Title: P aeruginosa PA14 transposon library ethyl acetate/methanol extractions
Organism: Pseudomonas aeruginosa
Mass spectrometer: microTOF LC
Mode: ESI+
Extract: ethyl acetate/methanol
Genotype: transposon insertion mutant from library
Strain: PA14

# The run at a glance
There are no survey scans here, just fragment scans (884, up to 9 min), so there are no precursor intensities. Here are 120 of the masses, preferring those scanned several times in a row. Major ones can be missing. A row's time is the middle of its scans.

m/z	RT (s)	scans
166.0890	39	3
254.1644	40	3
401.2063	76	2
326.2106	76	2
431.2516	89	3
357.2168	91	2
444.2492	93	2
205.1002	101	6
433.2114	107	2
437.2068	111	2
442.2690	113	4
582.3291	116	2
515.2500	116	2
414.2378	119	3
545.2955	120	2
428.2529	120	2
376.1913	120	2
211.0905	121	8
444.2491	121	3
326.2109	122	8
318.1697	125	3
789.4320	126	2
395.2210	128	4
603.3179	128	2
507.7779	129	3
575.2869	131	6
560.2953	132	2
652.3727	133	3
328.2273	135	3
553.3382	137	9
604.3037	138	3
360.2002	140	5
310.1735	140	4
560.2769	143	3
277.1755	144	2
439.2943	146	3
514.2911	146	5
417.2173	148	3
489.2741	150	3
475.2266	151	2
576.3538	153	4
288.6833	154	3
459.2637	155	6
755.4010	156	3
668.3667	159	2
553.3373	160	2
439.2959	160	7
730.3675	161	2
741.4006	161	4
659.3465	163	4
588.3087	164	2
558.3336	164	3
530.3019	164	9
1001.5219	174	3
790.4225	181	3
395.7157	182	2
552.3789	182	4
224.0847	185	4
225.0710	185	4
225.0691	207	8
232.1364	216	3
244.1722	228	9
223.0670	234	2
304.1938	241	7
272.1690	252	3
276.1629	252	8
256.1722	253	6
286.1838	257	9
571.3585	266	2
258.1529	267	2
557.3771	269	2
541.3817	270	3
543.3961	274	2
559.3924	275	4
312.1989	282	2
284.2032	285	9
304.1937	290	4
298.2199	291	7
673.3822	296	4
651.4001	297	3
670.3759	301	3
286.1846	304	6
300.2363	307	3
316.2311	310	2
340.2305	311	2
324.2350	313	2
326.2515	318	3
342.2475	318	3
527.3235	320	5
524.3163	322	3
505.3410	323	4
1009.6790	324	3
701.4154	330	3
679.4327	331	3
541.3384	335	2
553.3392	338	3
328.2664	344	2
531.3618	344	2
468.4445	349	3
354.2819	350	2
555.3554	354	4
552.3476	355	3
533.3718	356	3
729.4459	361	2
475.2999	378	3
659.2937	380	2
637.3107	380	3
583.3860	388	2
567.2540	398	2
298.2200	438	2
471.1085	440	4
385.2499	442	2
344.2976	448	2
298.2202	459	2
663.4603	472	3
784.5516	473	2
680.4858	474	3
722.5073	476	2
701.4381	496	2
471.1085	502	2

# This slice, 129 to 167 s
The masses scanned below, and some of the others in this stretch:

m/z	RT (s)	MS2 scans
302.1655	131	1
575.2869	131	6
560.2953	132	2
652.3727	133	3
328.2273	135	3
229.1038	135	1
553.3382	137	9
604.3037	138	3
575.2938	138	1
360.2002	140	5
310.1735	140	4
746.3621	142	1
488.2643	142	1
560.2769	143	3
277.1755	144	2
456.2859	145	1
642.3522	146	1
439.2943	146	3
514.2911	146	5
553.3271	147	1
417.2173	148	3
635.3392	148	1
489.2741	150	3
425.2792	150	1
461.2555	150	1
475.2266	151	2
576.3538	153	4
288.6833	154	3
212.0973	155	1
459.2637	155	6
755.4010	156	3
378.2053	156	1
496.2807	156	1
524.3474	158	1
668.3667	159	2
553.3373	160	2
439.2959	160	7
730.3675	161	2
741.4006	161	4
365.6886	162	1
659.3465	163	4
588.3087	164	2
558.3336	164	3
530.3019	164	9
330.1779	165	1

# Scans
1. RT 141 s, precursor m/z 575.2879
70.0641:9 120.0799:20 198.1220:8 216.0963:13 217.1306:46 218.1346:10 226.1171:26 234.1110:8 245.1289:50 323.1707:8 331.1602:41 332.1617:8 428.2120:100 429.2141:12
[M+H]+ of C27H38N6O8; a weak lead is NC(=O)CCC(NC(=O)C1CCCN1C(=O)C1CCCN1C(=O)C(N)Cc1ccccc1)C(=O)NC(CO)C(=O)O or something close to it. This scan alone may not settle the call.
Peak formulas, by exact mass:
- m/z 70.0641 C4H8N+
- m/z 120.0799 C8H10N+
- m/z 217.1306 C8H17N4O3+
- m/z 245.1289 C14H17N2O2+

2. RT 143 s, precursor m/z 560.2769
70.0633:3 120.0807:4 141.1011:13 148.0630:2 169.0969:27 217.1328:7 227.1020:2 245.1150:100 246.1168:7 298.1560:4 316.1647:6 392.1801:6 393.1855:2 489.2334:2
Likely CC(N)C(=O)N1CCCC1C(=O)NC(Cc1ccccc1)C(=O)N1CCCC1C(=O)NC(CCC(=O)O)C(=O)O or a close isomer (C27H37N5O8, [M+H]+). Class: Polypeptides.
Peak formulas, by exact mass:
- m/z 120.0807 C8H10N+
- m/z 141.1011 C7H13N2O+
- m/z 169.0969 C8H13N2O2+
- m/z 217.1328 C13H17N2O+

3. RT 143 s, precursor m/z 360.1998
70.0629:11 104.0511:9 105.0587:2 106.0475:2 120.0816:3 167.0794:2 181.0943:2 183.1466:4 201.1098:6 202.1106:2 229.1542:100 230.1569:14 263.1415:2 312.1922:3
Best ion formula, uncertain: C16H30N3O4S+. This scan alone may not settle the call.
Ranked candidates for C16H29N3O4S [M+H]+:
- Met-Pro-Ile, CCC(C)C(NC(=O)C1CCCN1C(=O)C(N)CCSC)C(=O)O 17%
- Met-Pro-Leu, CSCCC(N)C(=O)N1CCCC1C(=O)NC(CC(C)C)C(=O)O 5%
- something else 78%
Peak formulas, by exact mass:
- m/z 229.1542 C11H21N2O3+

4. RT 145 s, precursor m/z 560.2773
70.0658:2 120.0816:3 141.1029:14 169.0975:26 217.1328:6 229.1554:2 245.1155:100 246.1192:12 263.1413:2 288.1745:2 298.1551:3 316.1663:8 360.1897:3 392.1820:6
Likely CC(N)C(=O)N1CCCC1C(=O)NC(Cc1ccccc1)C(=O)N1CCCC1C(=O)NC(CCC(=O)O)C(=O)O or a close isomer (C27H37N5O8, [M+H]+). Class: Polypeptides.
Peak formulas, by exact mass:
- m/z 141.1029 C7H13N2O+
- m/z 169.0975 C8H13N2O2+
- m/z 217.1328 C13H17N2O+

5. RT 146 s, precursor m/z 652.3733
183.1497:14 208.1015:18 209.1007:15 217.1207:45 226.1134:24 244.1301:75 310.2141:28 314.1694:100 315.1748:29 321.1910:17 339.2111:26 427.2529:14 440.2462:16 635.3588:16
Ion C30H50N7O9+, likely [M+H]+ of C30H49N7O9; structure open. This scan alone may not settle the call.
Ranked candidates for C30H49N7O9 [M+H]+:
- CC(C)CC(NC(=O)C1CCCN1C(=O)C(N)CCC(N)=O)C(=O)N1CCCC1C(=O)N1CCCC1C(=O)NC(C(=O)O)C(C)O (in silico) 13%
- something else 87%
Peak formulas, by exact mass:
- m/z 183.1497 C10H19N2O+
- m/z 208.1015 C5H14N5O4+
- m/z 226.1134 C5H16N5O5+

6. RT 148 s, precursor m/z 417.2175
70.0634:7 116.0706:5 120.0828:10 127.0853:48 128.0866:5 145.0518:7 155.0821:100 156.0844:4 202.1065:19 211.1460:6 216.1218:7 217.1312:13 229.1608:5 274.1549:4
Ion C21H29N4O5+, likely [M+H]+ of C21H28N4O5; structure open. Class: Polypeptides. This scan alone may not settle the call.
Ranked candidates for C21H28N4O5 [M+H]+:
- NCC(=O)N1CCCC1C(=O)NC(Cc1ccccc1)C(=O)N1CCCC1C(=O)O (in silico) 12%
- something else 88%
Peak formulas, by exact mass:
- m/z 70.0634 C4H8N+
- m/z 116.0706 C5H10NO2+
- m/z 127.0853 C6H11N2O+
- m/z 145.0518 C7H5N4+
- m/z 155.0821 C7H11N2O2+
- m/z 202.1065 C9H16NO4+
- m/z 216.1218 C10H18NO4+
- m/z 229.1608 C16H21O+
- m/z 274.1549 C15H20N3O2+

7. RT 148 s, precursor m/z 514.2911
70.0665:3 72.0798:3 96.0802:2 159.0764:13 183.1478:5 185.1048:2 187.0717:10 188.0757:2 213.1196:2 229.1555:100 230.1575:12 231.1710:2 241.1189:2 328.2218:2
Best ion formula, uncertain: C23H40N5O8+. This scan alone may not settle the call.
Peak formulas, by exact mass:
- m/z 159.0764 C6H11N2O3+
- m/z 187.0717 C7H11N2O4+
- m/z 229.1555 C11H21N2O3+

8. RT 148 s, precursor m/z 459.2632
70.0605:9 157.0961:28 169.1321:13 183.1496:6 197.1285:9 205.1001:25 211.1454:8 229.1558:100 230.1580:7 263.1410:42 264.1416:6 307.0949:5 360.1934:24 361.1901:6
Best ion formula, uncertain: C24H35N4O5+. This scan alone may not settle the call.
Peak formulas, by exact mass:
- m/z 157.0961 C7H13N2O2+
- m/z 169.1321 C9H17N2O+
- m/z 183.1496 C10H19N2O+
- m/z 197.1285 C10H17N2O2+
- m/z 205.1001 C16H13+
- m/z 211.1454 C11H19N2O2+
- m/z 229.1558 C11H21N2O3+
- m/z 360.1934 C19H26N3O4+ (loss of C5H9NO)

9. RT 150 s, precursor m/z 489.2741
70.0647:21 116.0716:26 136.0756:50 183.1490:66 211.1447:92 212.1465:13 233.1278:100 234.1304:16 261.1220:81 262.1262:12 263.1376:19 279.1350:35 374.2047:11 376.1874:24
Best ion formula, uncertain: C25H37N4O6+. This scan alone may not settle the call.
Ranked candidates for C25H36N4O6 [M+H]+:
- CC(C)CC(N)C(=O)N1CCCC1C(=O)NC(Cc1ccc(O)cc1)C(=O)N1CCCC1C(=O)O 15%
- something else 85%
Peak formulas, by exact mass:
- m/z 70.0647 C4H8N+
- m/z 116.0716 C5H10NO2+
- m/z 136.0756 C8H10NO+
- m/z 183.1490 C10H19N2O+
- m/z 211.1447 C11H19N2O2+
- m/z 233.1278 C13H17N2O2+
- m/z 374.2047 C20H28N3O4+

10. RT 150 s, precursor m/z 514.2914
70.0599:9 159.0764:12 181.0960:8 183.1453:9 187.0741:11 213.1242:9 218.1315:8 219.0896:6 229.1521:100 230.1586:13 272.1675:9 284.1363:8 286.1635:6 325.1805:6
Best ion formula, uncertain: C23H40N5O8+. This scan alone may not settle the call.
Peak formulas, by exact mass:
- m/z 159.0764 C6H11N2O3+
- m/z 181.0960 C9H13N2O2+
- m/z 187.0741 C12H11O2+
- m/z 213.1242 C10H17N2O3+
- m/z 229.1521 C11H21N2O3+
- m/z 230.1586 C9H20N5O2+
- m/z 272.1675 C17H22NO2+

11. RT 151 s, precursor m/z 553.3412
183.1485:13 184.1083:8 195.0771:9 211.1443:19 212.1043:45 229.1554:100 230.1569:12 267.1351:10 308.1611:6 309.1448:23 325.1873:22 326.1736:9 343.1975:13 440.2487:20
Best ion formula, uncertain: C26H45N6O7+. This scan alone may not settle the call.
Peak formulas, by exact mass:
- m/z 183.1485 C10H19N2O+
- m/z 184.1083 C8H14N3O2+
- m/z 195.0771 C9H11N2O3+
- m/z 211.1443 C11H19N2O2+
- m/z 229.1554 C11H21N2O3+
- m/z 308.1611 C15H22N3O4+
- m/z 309.1448 C15H21N2O5+
- m/z 325.1873 C15H25N4O4+
- m/z 326.1736 C15H24N3O5+
- m/z 440.2487 C20H34N5O6+

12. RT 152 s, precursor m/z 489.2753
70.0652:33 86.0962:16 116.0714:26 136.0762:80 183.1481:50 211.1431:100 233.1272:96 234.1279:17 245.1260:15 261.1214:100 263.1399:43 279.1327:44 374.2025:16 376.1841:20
[M+H]+ of C25H36N4O6; a weak lead is CC(C)CC(N)C(=O)N1CCCC1C(=O)NC(Cc1ccc(O)cc1)C(=O)N1CCCC1C(=O)O or something close to it. Class: Polypeptides. This scan alone may not settle the call.
Ranked candidates for C25H36N4O6 [M+H]+:
- CC(C)CC(N)C(=O)N1CCCC1C(=O)NC(Cc1ccc(O)cc1)C(=O)N1CCCC1C(=O)O 27%
- CCC(C)C(N)C(=O)N1CCCC1C(=O)NC(Cc1ccc(O)cc1)C(=O)N1CCCC1C(=O)O (in silico) 4%
- something else 69%
Peak formulas, by exact mass:
- m/z 70.0652 C4H8N+
- m/z 86.0962 C5H12N+
- m/z 116.0714 C5H10NO2+
- m/z 136.0762 C8H10NO+
- m/z 183.1481 C10H19N2O+
- m/z 211.1431 C11H19N2O2+
- m/z 233.1272 C13H17N2O2+
- m/z 376.1841 C19H26N3O5+

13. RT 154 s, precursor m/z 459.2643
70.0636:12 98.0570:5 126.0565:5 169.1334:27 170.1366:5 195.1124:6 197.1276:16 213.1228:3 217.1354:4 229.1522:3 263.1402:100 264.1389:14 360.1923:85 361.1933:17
Best ion formula, uncertain: C24H35N4O5+. This scan alone may not settle the call.
Ranked candidates for C24H34N4O5 [M+H]+:
- CC(C)C(N)C(=O)N1CCCC1C(=O)N1CCCC1C(=O)NC(Cc1ccccc1)C(=O)O (in silico) 9%
- CC(C)C(N)C(=O)N1CCCC1C(=O)NC(Cc1ccccc1)C(=O)N1CCCC1C(=O)O (in silico) 3%
- something else 88%
Peak formulas, by exact mass:
- m/z 70.0636 C4H8N+
- m/z 126.0565 C6H8NO2+
- m/z 169.1334 C9H17N2O+
- m/z 195.1124 C10H15N2O2+
- m/z 197.1276 C10H17N2O2+
- m/z 264.1389 C18H18NO+
- m/z 360.1923 C19H26N3O4+ (loss of C5H9NO)

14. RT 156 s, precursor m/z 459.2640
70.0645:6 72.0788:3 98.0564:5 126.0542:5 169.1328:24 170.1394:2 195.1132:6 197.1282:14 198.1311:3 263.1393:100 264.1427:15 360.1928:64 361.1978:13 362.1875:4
Best ion formula, uncertain: C24H35N4O5+. This scan alone may not settle the call.
Ranked candidates for C24H34N4O5 [M+H]+:
- CC(C)C(N)C(=O)N1CCCC1C(=O)N1CCCC1C(=O)NC(Cc1ccccc1)C(=O)O (in silico) 8%
- CC(C)C(NC(=O)C1CCCN1)C(=O)N1CCCC1C(=O)NC(Cc1ccccc1)C(=O)O (in silico) 4%
- CC(C)C(N)C(=O)N1CCCC1C(=O)NC(Cc1ccccc1)C(=O)N1CCCC1C(=O)O (in silico) 3%
- something else 85%
Peak formulas, by exact mass:
- m/z 70.0645 C4H8N+
- m/z 126.0542 C6H8NO2+
- m/z 169.1328 C9H17N2O+
- m/z 195.1132 C10H15N2O2+
- m/z 197.1282 C10H17N2O2+
- m/z 263.1393 C14H19N2O3+
- m/z 360.1928 C19H26N3O4+ (loss of C5H9NO)
- m/z 362.1875 C22H24N3O2+

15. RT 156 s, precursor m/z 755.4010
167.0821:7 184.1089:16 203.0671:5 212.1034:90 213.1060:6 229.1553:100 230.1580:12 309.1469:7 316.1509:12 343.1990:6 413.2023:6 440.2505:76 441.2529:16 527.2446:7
Ion C33H55N8O12+, likely [M+H]+ of C33H54N8O12; structure open.
Peak formulas, by exact mass:
- m/z 167.0821 C8H11N2O2+
- m/z 184.1089 C8H14N3O2+
- m/z 212.1034 C9H14N3O3+
- m/z 229.1553 C11H21N2O3+

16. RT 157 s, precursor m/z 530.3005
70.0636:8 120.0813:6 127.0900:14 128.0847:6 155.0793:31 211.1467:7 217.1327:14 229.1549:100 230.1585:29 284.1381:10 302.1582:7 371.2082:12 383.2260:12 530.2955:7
[M+H]+ of C27H39N5O6; a weak lead is CCC(C)C(NC(=O)C1CCCN1C(=O)CNC(=O)C1CCCN1C(=O)C(N)Cc1ccccc1)C(=O)O or something close to it. Class: Polypeptides.
Ranked candidates for C27H39N5O6 [M+H]+:
- CCC(C)C(NC(=O)C1CCCN1C(=O)CNC(=O)C1CCCN1C(=O)C(N)Cc1ccccc1)C(=O)O 36%
- CC(C)CC(NC(=O)C1CCCN1C(=O)CNC(=O)C1CCCN1C(=O)C(N)Cc1ccccc1)C(=O)O (in silico) 8%
- CCC(C)C(NC(=O)C1CCCN1C(=O)C(Cc1ccccc1)NC(=O)C1CCCN1C(=O)CN)C(=O)O 4%
- something else 52%
Peak formulas, by exact mass:
- m/z 70.0636 C4H8N+
- m/z 120.0813 C8H10N+
- m/z 211.1467 C16H19+
- m/z 217.1327 C13H17N2O+
- m/z 229.1549 C11H21N2O3+
- m/z 530.2955 C27H40N5O6+ (precursor)

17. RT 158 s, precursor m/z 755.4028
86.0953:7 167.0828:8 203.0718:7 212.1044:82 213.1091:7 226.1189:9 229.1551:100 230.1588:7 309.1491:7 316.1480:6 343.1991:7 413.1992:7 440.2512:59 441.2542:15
Ion C33H55N8O12+, likely [M+H]+ of C33H54N8O12; structure open. This scan alone may not settle the call.
Peak formulas, by exact mass:
- m/z 86.0953 C5H12N+
- m/z 167.0828 C8H11N2O2+
- m/z 226.1189 C10H16N3O3+
- m/z 229.1551 C11H21N2O3+

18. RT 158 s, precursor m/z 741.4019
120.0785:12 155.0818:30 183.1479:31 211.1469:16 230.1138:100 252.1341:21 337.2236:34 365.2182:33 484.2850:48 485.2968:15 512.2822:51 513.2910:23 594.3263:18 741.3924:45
[M+H]+ of C36H52N8O9; a weak lead is CCC(C)C(NC(=O)C1CCCN1C(=O)CNC(=O)C1CCCN1C(=O)C(N)Cc1ccccc1)C(=O)N1CCCC1C(=O)NC(CC(N)=O)C(=O)O or something close to it.
Peak formulas, by exact mass:
- m/z 155.0818 C7H11N2O2+
- m/z 211.1469 C16H19+
- m/z 252.1341 C12H18N3O3+
- m/z 741.3924 C36H53N8O9+ (precursor)

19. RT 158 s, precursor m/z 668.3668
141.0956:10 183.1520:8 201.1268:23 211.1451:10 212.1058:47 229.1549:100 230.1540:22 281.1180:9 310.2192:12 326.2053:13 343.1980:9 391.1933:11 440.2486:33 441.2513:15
Ion C30H50N7O10+, likely [M+H]+ of C30H49N7O10; structure open. This scan alone may not settle the call.
Peak formulas, by exact mass:
- m/z 201.1268 C14H17O+
- m/z 211.1451 C11H19N2O2+
- m/z 212.1058 C14H14NO+
- m/z 229.1549 C11H21N2O3+
- m/z 230.1540 C15H20NO+

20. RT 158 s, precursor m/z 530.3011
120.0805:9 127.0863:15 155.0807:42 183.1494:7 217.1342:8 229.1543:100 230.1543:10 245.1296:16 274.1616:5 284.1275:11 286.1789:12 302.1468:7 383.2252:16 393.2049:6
[M+H]+ of C27H39N5O6; a weak lead is CCC(C)C(NC(=O)C1CCCN1C(=O)CNC(=O)C1CCCN1C(=O)C(N)Cc1ccccc1)C(=O)O or something close to it. Class: Polypeptides.
Ranked candidates for C27H39N5O6 [M+H]+:
- CCC(C)C(NC(=O)C1CCCN1C(=O)CNC(=O)C1CCCN1C(=O)C(N)Cc1ccccc1)C(=O)O 36%
- CC(C)CC(NC(=O)C1CCCN1C(=O)CNC(=O)C1CCCN1C(=O)C(N)Cc1ccccc1)C(=O)O (in silico) 8%
- CCC(C)C(NC(=O)C1CCCN1C(=O)C(Cc1ccccc1)NC(=O)C1CCCN1C(=O)CN)C(=O)O 4%
- something else 52%
Peak formulas, by exact mass:
- m/z 120.0805 C8H10N+
- m/z 127.0863 C6H11N2O+
- m/z 155.0807 C7H11N2O2+
- m/z 183.1494 C10H19N2O+
- m/z 217.1342 C13H17N2O+
- m/z 229.1543 C11H21N2O3+
- m/z 230.1543 C15H20NO+
- m/z 284.1275 C17H18NO3+

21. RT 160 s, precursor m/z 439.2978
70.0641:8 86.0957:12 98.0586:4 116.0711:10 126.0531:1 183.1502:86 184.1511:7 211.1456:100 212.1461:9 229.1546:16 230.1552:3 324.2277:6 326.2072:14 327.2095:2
Best ion formula, uncertain: C22H39N4O5+. This scan alone may not settle the call.
Peak formulas, by exact mass:
- m/z 70.0641 C4H8N+
- m/z 86.0957 C5H12N+
- m/z 116.0711 C5H10NO2+
- m/z 183.1502 C10H19N2O+
- m/z 229.1546 C11H21N2O3+
- m/z 324.2277 C17H30N3O3+
- m/z 326.2072 C16H28N3O4+

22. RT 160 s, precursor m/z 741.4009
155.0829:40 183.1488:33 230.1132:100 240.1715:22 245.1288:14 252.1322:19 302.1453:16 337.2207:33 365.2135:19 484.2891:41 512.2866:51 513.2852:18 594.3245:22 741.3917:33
[M+H]+ of C36H52N8O9; a weak lead is CCC(C)C(NC(=O)C1CCCN1C(=O)CNC(=O)C1CCCN1C(=O)C(N)Cc1ccccc1)C(=O)N1CCCC1C(=O)NC(CC(N)=O)C(=O)O or something close to it.
Peak formulas, by exact mass:
- m/z 155.0829 C7H11N2O2+
- m/z 183.1488 C10H19N2O+
- m/z 240.1715 C12H22N3O2+
- m/z 741.3917 C36H53N8O9+ (precursor)

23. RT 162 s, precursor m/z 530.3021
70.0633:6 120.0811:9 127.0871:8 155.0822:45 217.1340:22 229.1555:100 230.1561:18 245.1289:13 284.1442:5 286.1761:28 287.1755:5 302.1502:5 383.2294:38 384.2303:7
[M+H]+ of C27H39N5O6; a weak lead is CCC(C)C(NC(=O)C1CCCN1C(=O)CNC(=O)C1CCCN1C(=O)C(N)Cc1ccccc1)C(=O)O or something close to it. Class: Polypeptides.
Ranked candidates for C27H39N5O6 [M+H]+:
- CCC(C)C(NC(=O)C1CCCN1C(=O)CNC(=O)C1CCCN1C(=O)C(N)Cc1ccccc1)C(=O)O 36%
- CC(C)CC(NC(=O)C1CCCN1C(=O)CNC(=O)C1CCCN1C(=O)C(N)Cc1ccccc1)C(=O)O (in silico) 8%
- CCC(C)C(NC(=O)C1CCCN1C(=O)C(Cc1ccccc1)NC(=O)C1CCCN1C(=O)CN)C(=O)O 4%
- something else 52%
Peak formulas, by exact mass:
- m/z 70.0633 C4H8N+
- m/z 120.0811 C8H10N+
- m/z 127.0871 C6H11N2O+
- m/z 155.0822 C7H11N2O2+
- m/z 217.1340 C13H17N2O+
- m/z 229.1555 C11H21N2O3+
- m/z 245.1289 C14H17N2O2+
- m/z 284.1442 C21H18N+
- m/z 286.1761 C13H24N3O4+
- m/z 287.1755 C17H23N2O2+
- m/z 302.1502 C16H20N3O3+

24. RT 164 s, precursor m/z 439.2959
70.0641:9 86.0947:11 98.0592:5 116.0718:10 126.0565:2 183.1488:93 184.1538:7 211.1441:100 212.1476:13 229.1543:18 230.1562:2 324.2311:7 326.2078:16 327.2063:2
Best ion formula, uncertain: C22H39N4O5+. This scan alone may not settle the call.
Ranked candidates for C22H38N4O5 [M+H]+:
- CCC(C)C(N)C(=O)N1CCCC1C(=O)NC(CC(C)C)C(=O)N1CCCC1C(=O)O (in silico) 5%
- CC(C)CC(N)C(=O)N1CCCC1C(=O)NC(CC(C)C)C(=O)N1CCCC1C(=O)O (in silico) 4%
- CCC(C)C(NC(=O)C1CCCN1C(=O)C(N)CC(C)C)C(=O)N1CCCC1C(=O)O (in silico) 3%
- something else 88%
Peak formulas, by exact mass:
- m/z 70.0641 C4H8N+
- m/z 86.0947 C5H12N+
- m/z 98.0592 C5H8NO+
- m/z 116.0718 C5H10NO2+
- m/z 183.1488 C10H19N2O+
- m/z 211.1441 C11H19N2O2+
- m/z 229.1543 C11H21N2O3+

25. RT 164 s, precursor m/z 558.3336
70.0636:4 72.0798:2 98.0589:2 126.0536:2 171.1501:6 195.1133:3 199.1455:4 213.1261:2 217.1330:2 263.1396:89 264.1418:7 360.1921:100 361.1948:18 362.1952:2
Likely CC(C)C(N)C(=O)NC(C(=O)N1CCCC1C(=O)N1CCCC1C(=O)NC(Cc1ccccc1)C(=O)O)C(C)C or a close isomer (C29H43N5O6, [M+H]+). Class: Polypeptides.
Peak formulas, by exact mass:
- m/z 171.1501 C9H19N2O+
- m/z 199.1455 C10H19N2O2+
- m/z 263.1396 C14H19N2O3+
- m/z 360.1921 C19H26N3O4+

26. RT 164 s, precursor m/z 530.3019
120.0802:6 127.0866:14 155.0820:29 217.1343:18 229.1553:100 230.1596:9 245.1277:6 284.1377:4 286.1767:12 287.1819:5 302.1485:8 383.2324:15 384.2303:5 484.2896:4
[M+H]+ of C27H39N5O6; a weak lead is CCC(C)C(NC(=O)C1CCCN1C(=O)CNC(=O)C1CCCN1C(=O)C(N)Cc1ccccc1)C(=O)O or something close to it. Class: Polypeptides.
Ranked candidates for C27H39N5O6 [M+H]+:
- CCC(C)C(NC(=O)C1CCCN1C(=O)CNC(=O)C1CCCN1C(=O)C(N)Cc1ccccc1)C(=O)O 36%
- CC(C)CC(NC(=O)C1CCCN1C(=O)CNC(=O)C1CCCN1C(=O)C(N)Cc1ccccc1)C(=O)O (in silico) 8%
- CCC(C)C(NC(=O)C1CCCN1C(=O)C(Cc1ccccc1)NC(=O)C1CCCN1C(=O)CN)C(=O)O 4%
- something else 52%
Peak formulas, by exact mass:
- m/z 120.0802 C8H10N+
- m/z 127.0866 C6H11N2O+
- m/z 155.0820 C7H11N2O2+
- m/z 217.1343 C13H17N2O+
- m/z 229.1553 C11H21N2O3+
- m/z 245.1277 C14H17N2O2+
- m/z 384.2303 C22H30N3O3+

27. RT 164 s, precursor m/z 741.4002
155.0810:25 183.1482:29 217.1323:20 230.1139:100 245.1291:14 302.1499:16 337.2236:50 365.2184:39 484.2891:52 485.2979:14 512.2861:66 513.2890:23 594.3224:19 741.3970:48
[M+H]+ of C36H52N8O9; a weak lead is CCC(C)C(NC(=O)C1CCCN1C(=O)CNC(=O)C1CCCN1C(=O)C(N)Cc1ccccc1)C(=O)N1CCCC1C(=O)NC(CC(N)=O)C(=O)O or something close to it.
Peak formulas, by exact mass:
- m/z 155.0810 C7H11N2O2+
- m/z 183.1482 C10H19N2O+
- m/z 217.1323 C13H17N2O+
- m/z 302.1499 C16H20N3O3+
- m/z 741.3970 C36H53N8O9+ (precursor)

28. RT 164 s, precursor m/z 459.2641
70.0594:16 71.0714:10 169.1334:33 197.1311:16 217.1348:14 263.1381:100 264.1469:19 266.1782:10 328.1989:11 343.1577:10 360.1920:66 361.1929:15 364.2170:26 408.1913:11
Ion C24H35N4O5+, likely [M+H]+ of C24H34N4O5; structure open. This scan alone may not settle the call.
Peak formulas, by exact mass:
- m/z 169.1334 C9H17N2O+
- m/z 197.1311 C15H17+
- m/z 217.1348 C13H17N2O+
- m/z 263.1381 C14H19N2O3+
- m/z 360.1920 C19H26N3O4+ (loss of C5H9NO)

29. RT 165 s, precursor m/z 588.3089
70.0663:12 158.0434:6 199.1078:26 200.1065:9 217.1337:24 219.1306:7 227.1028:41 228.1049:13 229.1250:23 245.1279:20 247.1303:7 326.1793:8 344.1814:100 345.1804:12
Ion C29H42N5O8+, likely [M+H]+ of C29H41N5O8; structure open. This scan alone may not settle the call.
Peak formulas, by exact mass:
- m/z 70.0663 C4H8N+
- m/z 199.1078 C9H15N2O3+
- m/z 200.1065 C13H14NO+
- m/z 217.1337 C13H17N2O+
- m/z 227.1028 C10H15N2O4+
- m/z 229.1250 C15H17O2+
- m/z 245.1279 C14H17N2O2+

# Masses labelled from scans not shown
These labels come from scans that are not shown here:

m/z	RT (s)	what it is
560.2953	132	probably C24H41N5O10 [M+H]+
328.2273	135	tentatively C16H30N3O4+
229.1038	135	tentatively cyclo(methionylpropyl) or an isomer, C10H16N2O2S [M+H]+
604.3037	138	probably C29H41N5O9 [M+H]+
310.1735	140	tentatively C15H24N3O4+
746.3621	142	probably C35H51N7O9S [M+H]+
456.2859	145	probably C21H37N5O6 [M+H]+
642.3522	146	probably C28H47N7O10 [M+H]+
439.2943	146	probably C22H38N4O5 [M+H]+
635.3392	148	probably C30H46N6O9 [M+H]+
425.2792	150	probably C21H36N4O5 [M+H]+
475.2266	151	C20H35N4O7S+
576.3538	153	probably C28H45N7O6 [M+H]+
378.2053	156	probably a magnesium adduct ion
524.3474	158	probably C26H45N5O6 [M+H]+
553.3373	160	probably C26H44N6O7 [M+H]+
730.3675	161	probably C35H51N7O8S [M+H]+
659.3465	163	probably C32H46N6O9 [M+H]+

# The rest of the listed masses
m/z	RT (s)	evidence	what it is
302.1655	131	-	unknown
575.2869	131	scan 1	tentatively NC(=O)CCC(NC(=O)C1CCCN1C(=O)C1CCCN1C(=O)C(N)Cc1ccccc1)C(=O)NC(CO)C(=O)O or an isomer, C27H38N6O8 [M+H]+
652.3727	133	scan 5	probably C30H49N7O9 [M+H]+
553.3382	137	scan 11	tentatively C26H45N6O7+
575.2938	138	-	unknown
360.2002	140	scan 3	tentatively C16H30N3O4S+
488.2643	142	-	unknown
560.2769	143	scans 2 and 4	likely CC(N)C(=O)N1CCCC1C(=O)NC(Cc1ccccc1)C(=O)N1CCCC1C(=O)NC(CCC(=O)O)C(=O)O or an isomer, C27H37N5O8 [M+H]+
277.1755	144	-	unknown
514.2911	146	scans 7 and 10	tentatively C23H40N5O8+
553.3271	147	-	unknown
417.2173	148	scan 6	probably C21H28N4O5 [M+H]+
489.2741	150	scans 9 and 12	tentatively CC(C)CC(N)C(=O)N1CCCC1C(=O)NC(Cc1ccc(O)cc1)C(=O)N1CCCC1C(=O)O or an isomer, C25H36N4O6 [M+H]+
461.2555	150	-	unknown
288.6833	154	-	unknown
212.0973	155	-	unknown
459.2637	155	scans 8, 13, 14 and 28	probably C24H34N4O5 [M+H]+
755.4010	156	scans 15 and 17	probably C33H54N8O12 [M+H]+
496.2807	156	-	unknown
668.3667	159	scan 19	probably C30H49N7O10 [M+H]+
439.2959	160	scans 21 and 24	tentatively C22H39N4O5+
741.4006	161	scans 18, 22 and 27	tentatively CCC(C)C(NC(=O)C1CCCN1C(=O)CNC(=O)C1CCCN1C(=O)C(N)Cc1ccccc1)C(=O)N1CCCC1C(=O)NC(CC(N)=O)C(=O)O or an isomer, C36H52N8O9 [M+H]+
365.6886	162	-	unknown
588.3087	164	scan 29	probably C29H41N5O8 [M+H]+
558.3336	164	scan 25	likely CC(C)C(N)C(=O)NC(C(=O)N1CCCC1C(=O)N1CCCC1C(=O)NC(Cc1ccccc1)C(=O)O)C(C)C or an isomer, C29H43N5O6 [M+H]+
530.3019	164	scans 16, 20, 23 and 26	tentatively CCC(C)C(NC(=O)C1CCCN1C(=O)CNC(=O)C1CCCN1C(=O)C(N)Cc1ccccc1)C(=O)O or an isomer, C27H39N5O6 [M+H]+
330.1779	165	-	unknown